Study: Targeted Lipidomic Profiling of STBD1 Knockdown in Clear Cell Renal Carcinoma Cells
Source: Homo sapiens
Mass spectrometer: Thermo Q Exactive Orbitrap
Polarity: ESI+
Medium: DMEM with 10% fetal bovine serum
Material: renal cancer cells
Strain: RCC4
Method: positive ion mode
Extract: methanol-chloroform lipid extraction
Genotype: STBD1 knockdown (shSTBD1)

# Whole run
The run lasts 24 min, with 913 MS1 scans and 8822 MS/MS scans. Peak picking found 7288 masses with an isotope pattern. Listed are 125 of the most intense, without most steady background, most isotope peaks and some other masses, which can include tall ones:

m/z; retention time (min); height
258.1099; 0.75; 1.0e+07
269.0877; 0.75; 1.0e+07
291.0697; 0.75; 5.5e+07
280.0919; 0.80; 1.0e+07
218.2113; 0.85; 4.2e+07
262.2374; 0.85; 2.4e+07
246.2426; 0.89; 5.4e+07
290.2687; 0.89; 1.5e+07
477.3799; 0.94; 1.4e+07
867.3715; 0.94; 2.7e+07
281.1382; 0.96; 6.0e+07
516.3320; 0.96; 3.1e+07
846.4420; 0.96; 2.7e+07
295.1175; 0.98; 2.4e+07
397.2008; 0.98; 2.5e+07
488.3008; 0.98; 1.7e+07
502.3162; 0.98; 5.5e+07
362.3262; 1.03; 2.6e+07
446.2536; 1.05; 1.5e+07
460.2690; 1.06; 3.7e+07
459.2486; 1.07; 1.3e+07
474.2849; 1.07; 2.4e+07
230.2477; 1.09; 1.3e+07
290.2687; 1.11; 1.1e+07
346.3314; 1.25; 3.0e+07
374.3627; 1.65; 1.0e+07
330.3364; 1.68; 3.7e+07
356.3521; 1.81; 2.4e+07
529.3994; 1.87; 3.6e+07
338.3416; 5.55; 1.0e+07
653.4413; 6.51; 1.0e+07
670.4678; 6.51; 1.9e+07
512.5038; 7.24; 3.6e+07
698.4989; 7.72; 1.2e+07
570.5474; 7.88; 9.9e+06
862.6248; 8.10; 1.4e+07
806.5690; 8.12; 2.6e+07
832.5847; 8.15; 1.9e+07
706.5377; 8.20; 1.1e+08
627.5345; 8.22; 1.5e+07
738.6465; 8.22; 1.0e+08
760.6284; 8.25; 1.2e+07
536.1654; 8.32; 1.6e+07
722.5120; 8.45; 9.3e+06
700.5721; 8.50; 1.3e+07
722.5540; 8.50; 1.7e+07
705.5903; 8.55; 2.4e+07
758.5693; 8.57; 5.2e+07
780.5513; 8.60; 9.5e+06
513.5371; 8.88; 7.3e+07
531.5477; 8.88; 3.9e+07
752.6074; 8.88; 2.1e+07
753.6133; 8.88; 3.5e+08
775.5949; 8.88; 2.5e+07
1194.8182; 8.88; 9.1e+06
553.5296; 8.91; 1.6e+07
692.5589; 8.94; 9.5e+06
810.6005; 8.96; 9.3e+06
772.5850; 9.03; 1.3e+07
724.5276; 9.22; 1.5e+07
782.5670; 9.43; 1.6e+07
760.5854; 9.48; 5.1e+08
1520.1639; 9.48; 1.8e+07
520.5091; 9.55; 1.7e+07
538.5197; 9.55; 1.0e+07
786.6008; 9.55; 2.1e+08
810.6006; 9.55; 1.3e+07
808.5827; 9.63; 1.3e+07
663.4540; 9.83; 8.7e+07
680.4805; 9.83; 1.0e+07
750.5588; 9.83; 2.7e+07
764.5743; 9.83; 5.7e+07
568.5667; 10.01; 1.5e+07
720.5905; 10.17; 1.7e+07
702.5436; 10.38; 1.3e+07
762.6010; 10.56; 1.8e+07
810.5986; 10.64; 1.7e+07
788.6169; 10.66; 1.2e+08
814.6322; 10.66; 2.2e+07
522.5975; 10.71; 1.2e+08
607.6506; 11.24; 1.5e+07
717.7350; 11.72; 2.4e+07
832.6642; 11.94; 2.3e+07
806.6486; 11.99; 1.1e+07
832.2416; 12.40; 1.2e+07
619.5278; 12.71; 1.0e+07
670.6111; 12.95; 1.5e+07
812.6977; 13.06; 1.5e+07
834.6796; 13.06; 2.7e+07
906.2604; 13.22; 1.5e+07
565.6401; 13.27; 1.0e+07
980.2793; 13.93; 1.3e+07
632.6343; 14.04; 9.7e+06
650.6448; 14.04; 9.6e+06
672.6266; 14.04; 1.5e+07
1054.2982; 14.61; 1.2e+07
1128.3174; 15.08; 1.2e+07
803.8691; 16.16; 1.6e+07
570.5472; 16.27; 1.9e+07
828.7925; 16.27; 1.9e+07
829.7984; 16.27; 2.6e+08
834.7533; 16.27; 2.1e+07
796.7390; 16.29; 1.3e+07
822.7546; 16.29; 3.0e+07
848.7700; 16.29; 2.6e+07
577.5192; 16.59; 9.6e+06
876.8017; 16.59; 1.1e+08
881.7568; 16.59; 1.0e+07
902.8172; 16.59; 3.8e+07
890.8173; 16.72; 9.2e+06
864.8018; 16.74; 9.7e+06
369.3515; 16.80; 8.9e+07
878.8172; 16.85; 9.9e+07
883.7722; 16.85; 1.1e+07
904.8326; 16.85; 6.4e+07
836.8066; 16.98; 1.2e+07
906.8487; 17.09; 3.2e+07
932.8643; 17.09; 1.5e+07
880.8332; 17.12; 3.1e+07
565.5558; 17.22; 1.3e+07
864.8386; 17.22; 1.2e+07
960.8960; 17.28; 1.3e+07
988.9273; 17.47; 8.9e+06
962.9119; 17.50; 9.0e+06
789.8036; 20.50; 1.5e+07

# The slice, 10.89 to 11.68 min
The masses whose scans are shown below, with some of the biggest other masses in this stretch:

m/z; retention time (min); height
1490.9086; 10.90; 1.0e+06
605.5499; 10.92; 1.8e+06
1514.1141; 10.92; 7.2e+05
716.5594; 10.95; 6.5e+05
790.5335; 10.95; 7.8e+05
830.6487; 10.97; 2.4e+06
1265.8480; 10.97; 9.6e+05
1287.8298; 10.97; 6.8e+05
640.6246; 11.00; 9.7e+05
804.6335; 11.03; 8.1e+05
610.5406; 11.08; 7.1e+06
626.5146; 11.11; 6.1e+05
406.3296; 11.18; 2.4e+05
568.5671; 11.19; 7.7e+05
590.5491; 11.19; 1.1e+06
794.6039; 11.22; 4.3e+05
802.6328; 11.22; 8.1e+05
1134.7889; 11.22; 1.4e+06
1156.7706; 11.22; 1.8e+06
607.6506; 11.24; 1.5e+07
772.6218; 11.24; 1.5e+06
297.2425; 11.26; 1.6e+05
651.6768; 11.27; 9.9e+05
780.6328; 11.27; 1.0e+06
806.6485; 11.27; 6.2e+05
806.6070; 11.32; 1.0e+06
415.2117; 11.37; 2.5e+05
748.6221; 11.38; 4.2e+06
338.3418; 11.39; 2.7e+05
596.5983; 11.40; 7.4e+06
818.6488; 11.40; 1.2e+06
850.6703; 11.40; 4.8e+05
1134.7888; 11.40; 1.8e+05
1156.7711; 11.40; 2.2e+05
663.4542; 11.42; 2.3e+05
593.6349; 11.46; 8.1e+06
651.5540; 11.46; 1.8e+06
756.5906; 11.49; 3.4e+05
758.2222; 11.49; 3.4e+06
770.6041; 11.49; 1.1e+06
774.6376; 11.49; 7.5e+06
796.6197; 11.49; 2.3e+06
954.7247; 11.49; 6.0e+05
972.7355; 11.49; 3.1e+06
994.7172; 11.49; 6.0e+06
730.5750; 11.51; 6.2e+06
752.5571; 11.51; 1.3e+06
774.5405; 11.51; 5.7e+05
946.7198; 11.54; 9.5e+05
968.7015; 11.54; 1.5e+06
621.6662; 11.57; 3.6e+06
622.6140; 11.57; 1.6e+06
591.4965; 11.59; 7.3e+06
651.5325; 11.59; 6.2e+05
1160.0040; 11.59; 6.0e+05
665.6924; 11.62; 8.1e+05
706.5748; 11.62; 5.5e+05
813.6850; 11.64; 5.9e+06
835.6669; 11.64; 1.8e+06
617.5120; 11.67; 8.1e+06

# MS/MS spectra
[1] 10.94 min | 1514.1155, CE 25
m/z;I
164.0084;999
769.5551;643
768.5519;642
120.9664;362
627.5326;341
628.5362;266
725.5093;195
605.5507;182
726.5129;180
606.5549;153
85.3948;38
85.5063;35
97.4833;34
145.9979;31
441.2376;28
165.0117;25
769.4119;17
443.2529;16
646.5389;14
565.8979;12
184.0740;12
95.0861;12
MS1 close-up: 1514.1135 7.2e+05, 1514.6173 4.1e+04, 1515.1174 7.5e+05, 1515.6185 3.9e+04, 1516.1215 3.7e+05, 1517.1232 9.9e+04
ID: The ion is C82H160N2NaO16P2+. This ion alone may not settle the call. Much of the strong signal is not assigned to this ion.

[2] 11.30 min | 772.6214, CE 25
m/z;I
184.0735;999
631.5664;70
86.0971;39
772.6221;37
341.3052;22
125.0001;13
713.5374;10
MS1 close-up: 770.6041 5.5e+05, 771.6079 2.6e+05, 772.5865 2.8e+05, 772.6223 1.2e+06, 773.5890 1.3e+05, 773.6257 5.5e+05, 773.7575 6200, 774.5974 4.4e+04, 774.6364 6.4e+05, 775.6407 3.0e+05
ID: ether phosphatidylcholine; PC O-36:2; C44H86NO7P; [M+H]+. Only the total of carbons and double bonds is known.
Annotated peaks: 184.0735 C5H15NO4P+; 772.6221 C44H87NO7P+ (precursor)

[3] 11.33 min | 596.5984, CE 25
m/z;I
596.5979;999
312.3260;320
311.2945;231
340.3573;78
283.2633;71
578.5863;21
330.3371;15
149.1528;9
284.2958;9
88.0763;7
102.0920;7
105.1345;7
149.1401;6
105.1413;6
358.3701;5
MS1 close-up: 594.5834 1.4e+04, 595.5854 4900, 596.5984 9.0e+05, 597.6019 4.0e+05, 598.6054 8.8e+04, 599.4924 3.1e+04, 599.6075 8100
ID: The ion is C38H78NO3+. This scan alone may not settle the call.

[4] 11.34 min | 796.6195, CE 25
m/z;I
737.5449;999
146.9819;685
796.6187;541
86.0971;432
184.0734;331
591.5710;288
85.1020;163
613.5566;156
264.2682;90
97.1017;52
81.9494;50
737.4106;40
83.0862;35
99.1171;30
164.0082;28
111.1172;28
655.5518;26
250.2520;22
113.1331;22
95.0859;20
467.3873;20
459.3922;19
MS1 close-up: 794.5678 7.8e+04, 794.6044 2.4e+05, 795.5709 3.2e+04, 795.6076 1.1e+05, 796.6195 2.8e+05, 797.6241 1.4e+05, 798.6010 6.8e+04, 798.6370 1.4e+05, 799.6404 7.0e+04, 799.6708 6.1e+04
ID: Ion formula probably C44H88NNaO7P+. (p = 0.85). Likely class: Glycerophospholipids.
Annotated peaks: 85.1020 C6H13+; 86.0971 C5H12N+; 97.1017 C7H13+; 146.9819 C2H5NaO4P+; 264.2682 C16H35NNa+; 591.5710 C37H76NaO3+; 796.6187 C44H88NNaO7P+ (precursor)

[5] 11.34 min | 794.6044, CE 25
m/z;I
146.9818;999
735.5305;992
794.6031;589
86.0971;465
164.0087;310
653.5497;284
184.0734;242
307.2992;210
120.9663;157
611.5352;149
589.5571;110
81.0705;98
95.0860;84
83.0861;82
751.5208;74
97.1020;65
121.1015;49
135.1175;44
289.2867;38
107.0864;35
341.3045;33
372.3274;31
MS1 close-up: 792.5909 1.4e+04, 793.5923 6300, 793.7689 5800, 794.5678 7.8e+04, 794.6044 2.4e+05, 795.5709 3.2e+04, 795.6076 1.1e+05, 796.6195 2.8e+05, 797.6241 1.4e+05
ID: Appears at about the same time as scan 2, and the two masses fit one molecule, C44H86NO7P, as [M+H]+ there and [M+Na]+ here. The ion is then C44H86NNaO7P+.
Annotated peaks: 81.0705 C6H9+; 83.0861 C6H11+; 86.0971 C5H12N+; 95.0860 C7H11+; 97.1020 C7H13+; 121.1015 C9H13+; 135.1175 C10H15+; 146.9818 C2H5NaO4P+; 164.0087 C2H8NNaO4P+; 307.2992 C19H40NaO+; 794.6031 C44H86NNaO7P+ (precursor)

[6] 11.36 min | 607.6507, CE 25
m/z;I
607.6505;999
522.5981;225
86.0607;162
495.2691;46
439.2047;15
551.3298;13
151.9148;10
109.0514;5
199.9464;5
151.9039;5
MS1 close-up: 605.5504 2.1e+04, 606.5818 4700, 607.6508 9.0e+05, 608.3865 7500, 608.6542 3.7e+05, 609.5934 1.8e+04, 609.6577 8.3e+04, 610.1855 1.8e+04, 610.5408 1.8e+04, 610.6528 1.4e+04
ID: Formula candidates: C40H83N2O+, score 0.68. Top candidate: [M+H]+ of C40H82N2O. Assuming C40H83N2O+: fragments: 522.5981 C36H76N+, 86.0607 C4H8NO+.

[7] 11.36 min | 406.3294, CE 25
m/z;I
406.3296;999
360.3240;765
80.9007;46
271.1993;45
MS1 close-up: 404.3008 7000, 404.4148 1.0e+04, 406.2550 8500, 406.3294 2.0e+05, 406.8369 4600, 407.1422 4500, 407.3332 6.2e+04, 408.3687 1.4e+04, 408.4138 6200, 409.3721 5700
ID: Ion formula probably C23H45NNaO3+.

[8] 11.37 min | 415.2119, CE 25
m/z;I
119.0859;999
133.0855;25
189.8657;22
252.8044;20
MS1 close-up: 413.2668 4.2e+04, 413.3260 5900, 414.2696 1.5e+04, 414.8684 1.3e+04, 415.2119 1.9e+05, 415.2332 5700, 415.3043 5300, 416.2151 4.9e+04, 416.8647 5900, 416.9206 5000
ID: Ion formula probably C24H31O6+. (p = 0.50).
Annotated peaks: 119.0859 C9H11+
Chance of each structure for C24H30O6 [M+H]+: Dimethyldibenzylidene sorbitol, Cc1ccc(C2OC3COC(c4ccc(C)c(C)c4)OC3C(C(O)CO)O2)cc1C: 28%; CCc1ccc(C2OC3COC(c4ccc(CC)cc4)OC3C(C(O)CO)O2)cc1: 3%; none of these: 69%

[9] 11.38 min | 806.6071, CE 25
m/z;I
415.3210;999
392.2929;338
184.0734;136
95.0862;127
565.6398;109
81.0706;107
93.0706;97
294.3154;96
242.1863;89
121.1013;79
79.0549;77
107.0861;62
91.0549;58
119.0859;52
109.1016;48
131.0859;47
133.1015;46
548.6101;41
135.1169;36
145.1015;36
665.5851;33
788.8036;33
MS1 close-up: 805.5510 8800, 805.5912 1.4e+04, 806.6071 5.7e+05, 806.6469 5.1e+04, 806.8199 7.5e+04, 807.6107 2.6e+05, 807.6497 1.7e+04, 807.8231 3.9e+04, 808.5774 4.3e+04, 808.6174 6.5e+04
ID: The ion is C47H85NO7P+.

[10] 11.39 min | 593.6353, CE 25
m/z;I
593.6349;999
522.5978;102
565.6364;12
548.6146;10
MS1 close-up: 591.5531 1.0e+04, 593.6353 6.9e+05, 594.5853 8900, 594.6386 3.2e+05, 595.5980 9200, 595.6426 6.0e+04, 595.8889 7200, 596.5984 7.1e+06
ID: Ion formula probably C39H81N2O+.

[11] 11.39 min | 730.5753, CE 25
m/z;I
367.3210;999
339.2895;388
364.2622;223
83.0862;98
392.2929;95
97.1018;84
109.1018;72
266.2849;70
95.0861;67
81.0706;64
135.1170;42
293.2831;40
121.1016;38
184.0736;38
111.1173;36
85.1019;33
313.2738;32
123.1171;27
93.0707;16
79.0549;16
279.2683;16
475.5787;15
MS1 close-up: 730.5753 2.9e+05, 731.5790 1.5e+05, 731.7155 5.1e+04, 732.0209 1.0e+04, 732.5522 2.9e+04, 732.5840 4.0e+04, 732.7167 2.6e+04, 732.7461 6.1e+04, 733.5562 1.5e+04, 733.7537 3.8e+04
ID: The ion is C41H81NO7P+.

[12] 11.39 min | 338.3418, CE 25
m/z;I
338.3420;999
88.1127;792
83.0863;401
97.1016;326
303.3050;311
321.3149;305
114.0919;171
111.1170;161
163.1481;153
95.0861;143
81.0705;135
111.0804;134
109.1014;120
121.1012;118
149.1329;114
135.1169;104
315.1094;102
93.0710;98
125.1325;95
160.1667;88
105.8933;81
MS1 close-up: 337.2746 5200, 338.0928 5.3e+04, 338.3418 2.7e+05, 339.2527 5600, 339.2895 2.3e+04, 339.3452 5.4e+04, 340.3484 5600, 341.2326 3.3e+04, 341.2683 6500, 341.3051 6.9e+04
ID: Probably FA 22:1 amide, C22H43NO, as [M+H]+. (p = 0.82).
Annotated peaks: 81.0705 C6H9+; 83.0863 C6H11+; 88.1127 C5H14N+; 93.0710 C7H9+; 95.0861 C7H11+; 97.1016 C7H13+; 109.1014 C8H13+; 111.0804 C7H11O+; 111.1170 C8H15+; 114.0919 C6H12NO+; 121.1012 C9H13+; 125.1325 C9H17+; 135.1169 C10H15+; 149.1329 C11H17+; 163.1481 C12H19+; 338.3420 C22H44NO+ (precursor)

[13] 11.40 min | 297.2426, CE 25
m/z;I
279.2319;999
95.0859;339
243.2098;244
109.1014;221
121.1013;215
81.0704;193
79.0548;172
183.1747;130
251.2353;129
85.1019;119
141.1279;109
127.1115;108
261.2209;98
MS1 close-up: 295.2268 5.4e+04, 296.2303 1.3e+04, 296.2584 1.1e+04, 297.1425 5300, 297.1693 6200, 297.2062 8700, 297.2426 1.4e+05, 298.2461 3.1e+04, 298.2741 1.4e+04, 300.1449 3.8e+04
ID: The ion is C18H33O3+. (p = 1.00).
Annotated peaks: 79.0548 C6H7+; 81.0704 C6H9+; 85.1019 C6H13+; 95.0859 C7H11+; 109.1014 C8H13+; 121.1013 C9H13+; 127.1115 C8H15O+; 141.1279 C9H17O+; 183.1747 C12H23O+

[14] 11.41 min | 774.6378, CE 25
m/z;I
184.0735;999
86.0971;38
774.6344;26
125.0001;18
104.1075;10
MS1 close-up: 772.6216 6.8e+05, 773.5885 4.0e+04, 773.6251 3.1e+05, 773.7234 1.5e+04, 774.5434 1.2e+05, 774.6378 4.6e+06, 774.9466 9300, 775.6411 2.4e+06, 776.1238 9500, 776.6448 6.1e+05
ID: [M+H]+ of PC O-36:1, C44H88NO7P. (p = 0.99).
Annotated peaks: 184.0735 C5H15NO4P+; 774.6344 C44H89NO7P+ (precursor)

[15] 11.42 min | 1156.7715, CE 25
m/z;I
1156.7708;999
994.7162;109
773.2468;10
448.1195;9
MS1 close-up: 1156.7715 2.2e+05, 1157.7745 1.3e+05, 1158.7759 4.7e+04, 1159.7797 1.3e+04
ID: Ion formula probably C60H111NNaO18+. This scan alone may not settle the call. (p = 0.70).
Chance of each structure for C60H111NO18 [M+Na]+: CCCCCCCCC=CCCCCCCCCCCCCCC(=O)NC(COC1OC(CO)C(OC2OC(CO)C(OC3OC(CO)C(O)C(O)C3O)C(O)C2O)C(O)C1O)C(O)C=CCCCCCCCCCCCCC: 11%; iGb3Cer d18:1/24:1, CCCCCCCCC=CCCCCCCCCCCCCCC(=O)NC(COC1OC(CO)C(OC2OC(CO)C(O)C(OC3OC(CO)C(O)C(O)C3O)C2O)C(O)C1O)C(O)C=CCCCCCCCCCCCCC: 9%; CCCC=CCCC=CC(O)C(COC1OC(CO)C(OC2OC(CO)C(OC3OC(CO)C(O)C(O)C3O)C(O)C2O)C(O)C1O)NC(=O)CCCCCCCCCCCCCCCCCCCCCCCCCCCCC: 3%; none of these: 77%

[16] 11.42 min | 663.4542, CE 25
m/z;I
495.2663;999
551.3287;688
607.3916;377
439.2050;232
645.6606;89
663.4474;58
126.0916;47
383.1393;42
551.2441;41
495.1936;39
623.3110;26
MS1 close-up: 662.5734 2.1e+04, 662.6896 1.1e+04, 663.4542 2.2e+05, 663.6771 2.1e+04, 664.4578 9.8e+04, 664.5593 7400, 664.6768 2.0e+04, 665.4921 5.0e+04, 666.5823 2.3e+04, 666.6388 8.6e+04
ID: Likely Tris(2,4-di-tert-butylphenyl)phosphate, CC(C)(C)c1ccc(OP(=O)(Oc2ccc(C(C)(C)C)cc2C(C)(C)C)Oc2ccc(C(C)(C)C)cc2C(C)(C)C)c(C(C)(C)C)c1 (C42H63O4P, [M+H]+).

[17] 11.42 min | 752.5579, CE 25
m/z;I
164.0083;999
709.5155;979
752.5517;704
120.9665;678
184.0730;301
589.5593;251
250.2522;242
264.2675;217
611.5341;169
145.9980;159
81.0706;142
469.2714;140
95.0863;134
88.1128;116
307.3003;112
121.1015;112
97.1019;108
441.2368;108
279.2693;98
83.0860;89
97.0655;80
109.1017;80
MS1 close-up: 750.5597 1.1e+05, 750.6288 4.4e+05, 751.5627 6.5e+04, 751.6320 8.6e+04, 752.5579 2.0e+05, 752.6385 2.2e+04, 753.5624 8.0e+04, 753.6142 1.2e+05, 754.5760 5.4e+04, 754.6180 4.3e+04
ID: Appears at about the same time as scan 11, and together they fit one molecule, C41H80NO7P, as [M+H]+ there and [M+Na]+ here. Going by this scan only: By mass alone: 121.1015 C9H13+, 109.1017 C8H13+, 97.1019 C7H13+, 97.0655 C6H9O+, 95.0863 C7H11+, 88.1128 C5H14N+, 83.0860 C6H11+, 81.0706 C6H9+.

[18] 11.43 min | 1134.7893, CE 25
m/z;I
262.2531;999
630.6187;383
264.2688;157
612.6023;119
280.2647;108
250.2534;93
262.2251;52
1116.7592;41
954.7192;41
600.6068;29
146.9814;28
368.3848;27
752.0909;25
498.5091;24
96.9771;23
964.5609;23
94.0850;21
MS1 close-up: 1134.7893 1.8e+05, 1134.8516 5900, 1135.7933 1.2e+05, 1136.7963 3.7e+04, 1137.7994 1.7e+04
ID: Likely formula C60H111NO18 ([M+H]+, ion C60H112NO18+).

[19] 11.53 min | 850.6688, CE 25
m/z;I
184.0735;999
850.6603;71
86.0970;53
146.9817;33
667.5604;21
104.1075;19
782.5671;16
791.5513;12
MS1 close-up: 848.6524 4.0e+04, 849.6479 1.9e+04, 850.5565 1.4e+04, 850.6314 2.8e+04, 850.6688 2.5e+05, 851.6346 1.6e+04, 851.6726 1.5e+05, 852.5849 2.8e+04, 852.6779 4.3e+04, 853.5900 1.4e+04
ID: Probably PC O-42:5, C50H92NO7P, as [M+H]+. (p = 0.88).
Annotated peaks: 86.0970 C5H12N+; 184.0735 C5H15NO4P+

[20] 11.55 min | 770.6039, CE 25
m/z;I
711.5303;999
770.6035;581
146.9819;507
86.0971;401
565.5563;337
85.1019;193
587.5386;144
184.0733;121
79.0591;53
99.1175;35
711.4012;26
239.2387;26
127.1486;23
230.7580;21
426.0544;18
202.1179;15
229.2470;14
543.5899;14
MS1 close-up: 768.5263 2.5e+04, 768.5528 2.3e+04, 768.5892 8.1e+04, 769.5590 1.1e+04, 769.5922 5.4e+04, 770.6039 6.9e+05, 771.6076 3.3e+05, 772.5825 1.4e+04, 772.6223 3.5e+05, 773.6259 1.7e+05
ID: The ion is C42H86NNaO7P+. (p = 0.98). Likely class: Glycerophospholipids. This ion alone may not settle the call.
Annotated peaks: 85.1019 C6H13+; 86.0971 C5H12N+; 146.9819 C2H5NaO4P+; 565.5563 C37H73O3+; 587.5386 C37H72NaO3+; 770.6035 C42H86NNaO7P+ (precursor)

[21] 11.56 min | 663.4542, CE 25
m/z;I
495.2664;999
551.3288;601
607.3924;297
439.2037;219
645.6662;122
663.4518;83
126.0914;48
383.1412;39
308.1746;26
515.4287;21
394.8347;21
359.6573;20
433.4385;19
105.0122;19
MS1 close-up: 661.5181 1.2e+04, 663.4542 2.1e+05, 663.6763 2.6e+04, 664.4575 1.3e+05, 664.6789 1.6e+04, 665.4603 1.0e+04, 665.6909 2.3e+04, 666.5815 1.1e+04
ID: Likely Tris(2,4-di-tert-butylphenyl)phosphate, CC(C)(C)c1ccc(OP(=O)(Oc2ccc(C(C)(C)C)cc2C(C)(C)C)Oc2ccc(C(C)(C)C)cc2C(C)(C)C)c(C(C)(C)C)c1 (C42H63O4P, [M+H]+).

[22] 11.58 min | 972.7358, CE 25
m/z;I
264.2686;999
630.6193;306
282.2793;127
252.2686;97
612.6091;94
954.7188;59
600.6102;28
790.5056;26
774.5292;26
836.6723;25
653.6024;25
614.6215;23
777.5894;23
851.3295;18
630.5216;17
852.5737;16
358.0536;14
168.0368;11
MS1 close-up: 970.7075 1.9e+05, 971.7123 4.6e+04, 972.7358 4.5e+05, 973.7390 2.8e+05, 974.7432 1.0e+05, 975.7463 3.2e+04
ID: The ion is C54H102NO13+.

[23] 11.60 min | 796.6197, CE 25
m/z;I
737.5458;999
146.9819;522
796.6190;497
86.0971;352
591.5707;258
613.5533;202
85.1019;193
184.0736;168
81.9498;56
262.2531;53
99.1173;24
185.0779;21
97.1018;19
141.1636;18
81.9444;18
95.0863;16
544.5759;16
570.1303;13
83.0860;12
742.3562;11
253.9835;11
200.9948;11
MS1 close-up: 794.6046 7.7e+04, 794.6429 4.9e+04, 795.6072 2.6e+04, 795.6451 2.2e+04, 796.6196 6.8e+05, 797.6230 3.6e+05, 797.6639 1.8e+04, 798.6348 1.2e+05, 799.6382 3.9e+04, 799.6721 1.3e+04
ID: Appears at about the same time as scan 14, and the two masses fit one molecule, C44H88NO7P, as [M+H]+ there and [M+Na]+ here. So this ion is probably C44H88NNaO7P+.
Annotated peaks: 85.1019 C6H13+; 86.0971 C5H12N+; 146.9819 C2H5NaO4P+; 591.5707 C37H76NaO3+; 796.6190 C44H88NNaO7P+ (precursor)

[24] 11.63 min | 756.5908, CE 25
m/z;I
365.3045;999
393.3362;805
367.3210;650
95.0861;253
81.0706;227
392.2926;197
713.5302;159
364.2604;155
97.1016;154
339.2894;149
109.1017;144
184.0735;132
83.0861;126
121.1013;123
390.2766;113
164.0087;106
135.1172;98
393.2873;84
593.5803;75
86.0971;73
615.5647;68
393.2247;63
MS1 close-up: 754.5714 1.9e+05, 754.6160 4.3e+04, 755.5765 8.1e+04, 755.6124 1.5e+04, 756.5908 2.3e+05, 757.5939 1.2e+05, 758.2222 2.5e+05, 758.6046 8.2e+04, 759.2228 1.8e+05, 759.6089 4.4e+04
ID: The ion is C43H83NO7P+.

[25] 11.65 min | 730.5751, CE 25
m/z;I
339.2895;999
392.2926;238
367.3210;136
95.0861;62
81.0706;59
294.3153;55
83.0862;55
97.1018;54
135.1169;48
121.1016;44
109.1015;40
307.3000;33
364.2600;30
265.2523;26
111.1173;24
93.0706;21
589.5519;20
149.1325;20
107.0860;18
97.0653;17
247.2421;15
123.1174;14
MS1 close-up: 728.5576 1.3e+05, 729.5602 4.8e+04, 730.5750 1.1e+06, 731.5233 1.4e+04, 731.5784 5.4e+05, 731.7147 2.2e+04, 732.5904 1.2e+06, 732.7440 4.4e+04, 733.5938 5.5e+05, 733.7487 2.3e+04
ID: The ion is C41H81NO7P+.

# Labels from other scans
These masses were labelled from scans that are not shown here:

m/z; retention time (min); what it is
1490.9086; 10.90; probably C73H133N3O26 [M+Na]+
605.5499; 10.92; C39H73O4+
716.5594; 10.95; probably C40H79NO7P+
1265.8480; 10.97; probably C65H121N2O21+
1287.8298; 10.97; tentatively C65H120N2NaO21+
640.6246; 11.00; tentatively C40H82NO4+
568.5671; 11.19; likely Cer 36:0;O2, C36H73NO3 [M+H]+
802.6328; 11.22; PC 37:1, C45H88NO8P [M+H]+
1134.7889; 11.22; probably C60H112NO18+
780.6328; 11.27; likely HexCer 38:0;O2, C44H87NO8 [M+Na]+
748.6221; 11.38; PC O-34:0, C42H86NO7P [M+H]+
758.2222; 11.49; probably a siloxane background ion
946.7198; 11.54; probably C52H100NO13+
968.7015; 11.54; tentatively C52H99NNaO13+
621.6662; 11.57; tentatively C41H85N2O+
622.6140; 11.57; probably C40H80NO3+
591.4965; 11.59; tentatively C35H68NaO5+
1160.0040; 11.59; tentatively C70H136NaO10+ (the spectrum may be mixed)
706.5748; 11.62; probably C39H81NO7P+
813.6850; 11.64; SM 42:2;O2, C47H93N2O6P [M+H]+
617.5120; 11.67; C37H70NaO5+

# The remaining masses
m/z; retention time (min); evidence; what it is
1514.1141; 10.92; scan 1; probably C82H160N2NaO16P2+ (the spectrum may be mixed)
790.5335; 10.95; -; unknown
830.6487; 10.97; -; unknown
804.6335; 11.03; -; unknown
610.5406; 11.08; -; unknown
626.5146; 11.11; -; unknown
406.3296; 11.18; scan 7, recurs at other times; tentatively C23H45NNaO3+ (perhaps background, or a peak's tail)
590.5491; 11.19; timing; probably [M+Na]+ of the molecule that gives 568.5671 (likely Cer 36:0;O2)
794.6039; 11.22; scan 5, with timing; probably [M+Na]+ of the molecule that gives 772.6218 (PC O-36:2)
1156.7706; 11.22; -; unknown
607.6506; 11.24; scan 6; unknown
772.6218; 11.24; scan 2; PC O-36:2, C44H86NO7P [M+H]+
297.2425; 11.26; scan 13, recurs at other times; C18H33O3+ (perhaps background, or a peak's tail)
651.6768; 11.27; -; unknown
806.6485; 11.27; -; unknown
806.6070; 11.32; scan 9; probably C47H85NO7P+
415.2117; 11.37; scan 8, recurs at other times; tentatively C24H31O6+ (perhaps background, or a peak's tail)
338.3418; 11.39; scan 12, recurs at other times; likely FA 22:1 amide, C22H43NO [M+H]+, usually a lab contaminant (perhaps background, or a peak's tail)
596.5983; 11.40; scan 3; probably C38H78NO3+
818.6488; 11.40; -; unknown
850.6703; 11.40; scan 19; likely PC O-42:5, C50H92NO7P [M+H]+
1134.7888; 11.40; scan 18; probably C60H111NO18 [M+H]+
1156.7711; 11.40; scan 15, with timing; probably [M+Na]+ of the molecule that gives 1134.7888 (C60H111NO18)
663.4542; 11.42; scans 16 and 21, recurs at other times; likely Tris(2,4-di-tert-butylphenyl)phosphate, C42H63O4P [M+H]+, usually a lab contaminant (perhaps background, or a peak's tail)
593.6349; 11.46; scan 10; tentatively C39H81N2O+
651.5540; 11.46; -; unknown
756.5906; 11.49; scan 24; probably C43H83NO7P+
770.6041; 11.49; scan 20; probably C42H86NNaO7P+
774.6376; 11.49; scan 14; PC O-36:1, C44H88NO7P [M+H]+
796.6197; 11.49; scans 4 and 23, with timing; probably [M+Na]+ of the molecule that gives 774.6376 (PC O-36:1)
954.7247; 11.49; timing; probably [M+H-H2O]+ of the molecule that gives 972.7355 (C54H101NO13)
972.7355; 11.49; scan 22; probably C54H102NO13+, which with 994.7172 and 954.7247 fits [M+H]+ of C54H101NO13
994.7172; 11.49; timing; probably [M+Na]+ of the molecule that gives 972.7355 (C54H101NO13)
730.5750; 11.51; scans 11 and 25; probably C41H81NO7P+, which with 752.5571 and 774.5405 fits [M+H]+ of C41H80NO7P
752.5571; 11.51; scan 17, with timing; probably [M+Na]+ of the molecule that gives 730.5750 (C41H80NO7P)
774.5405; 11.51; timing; probably [M+2Na-H]+ of the molecule that gives 730.5750 (C41H80NO7P)
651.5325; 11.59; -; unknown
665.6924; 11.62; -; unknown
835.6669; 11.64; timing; probably [M+Na]+ of the molecule that gives 813.6850 (SM 42:2;O2)

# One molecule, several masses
- At 11.19 min, 2 masses probably come from one molecule, likely Cer 36:0;O2 (C36H73NO3): 568.5671 [M+H]+ and 590.5491 [M+Na]+.
- At 11.24 min, 2 masses probably come from one molecule, PC O-36:2 (C44H86NO7P): 772.6218 [M+H]+ and 794.6039 [M+Na]+.
- At 11.40 min, 2 masses probably come from one molecule, C60H111NO18: 1134.7888 [M+H]+ and 1156.7711 [M+Na]+.
- At 11.49 min, 2 masses probably come from one molecule, PC O-36:1 (C44H88NO7P): 774.6376 [M+H]+ and 796.6197 [M+Na]+.
- At 11.49 min, 3 masses probably come from one molecule, C54H101NO13: 972.7355 [M+H]+, 994.7172 [M+Na]+ and 954.7247 [M+H-H2O]+.
- At 11.51 min, 3 masses probably come from one molecule, C41H80NO7P: 730.5750 [M+H]+, 752.5571 [M+Na]+ and 774.5405 [M+2Na-H]+.
- At 11.64 min, 2 masses probably come from one molecule, SM 42:2;O2 (C47H93N2O6P): 813.6850 [M+H]+ and 835.6669 [M+Na]+.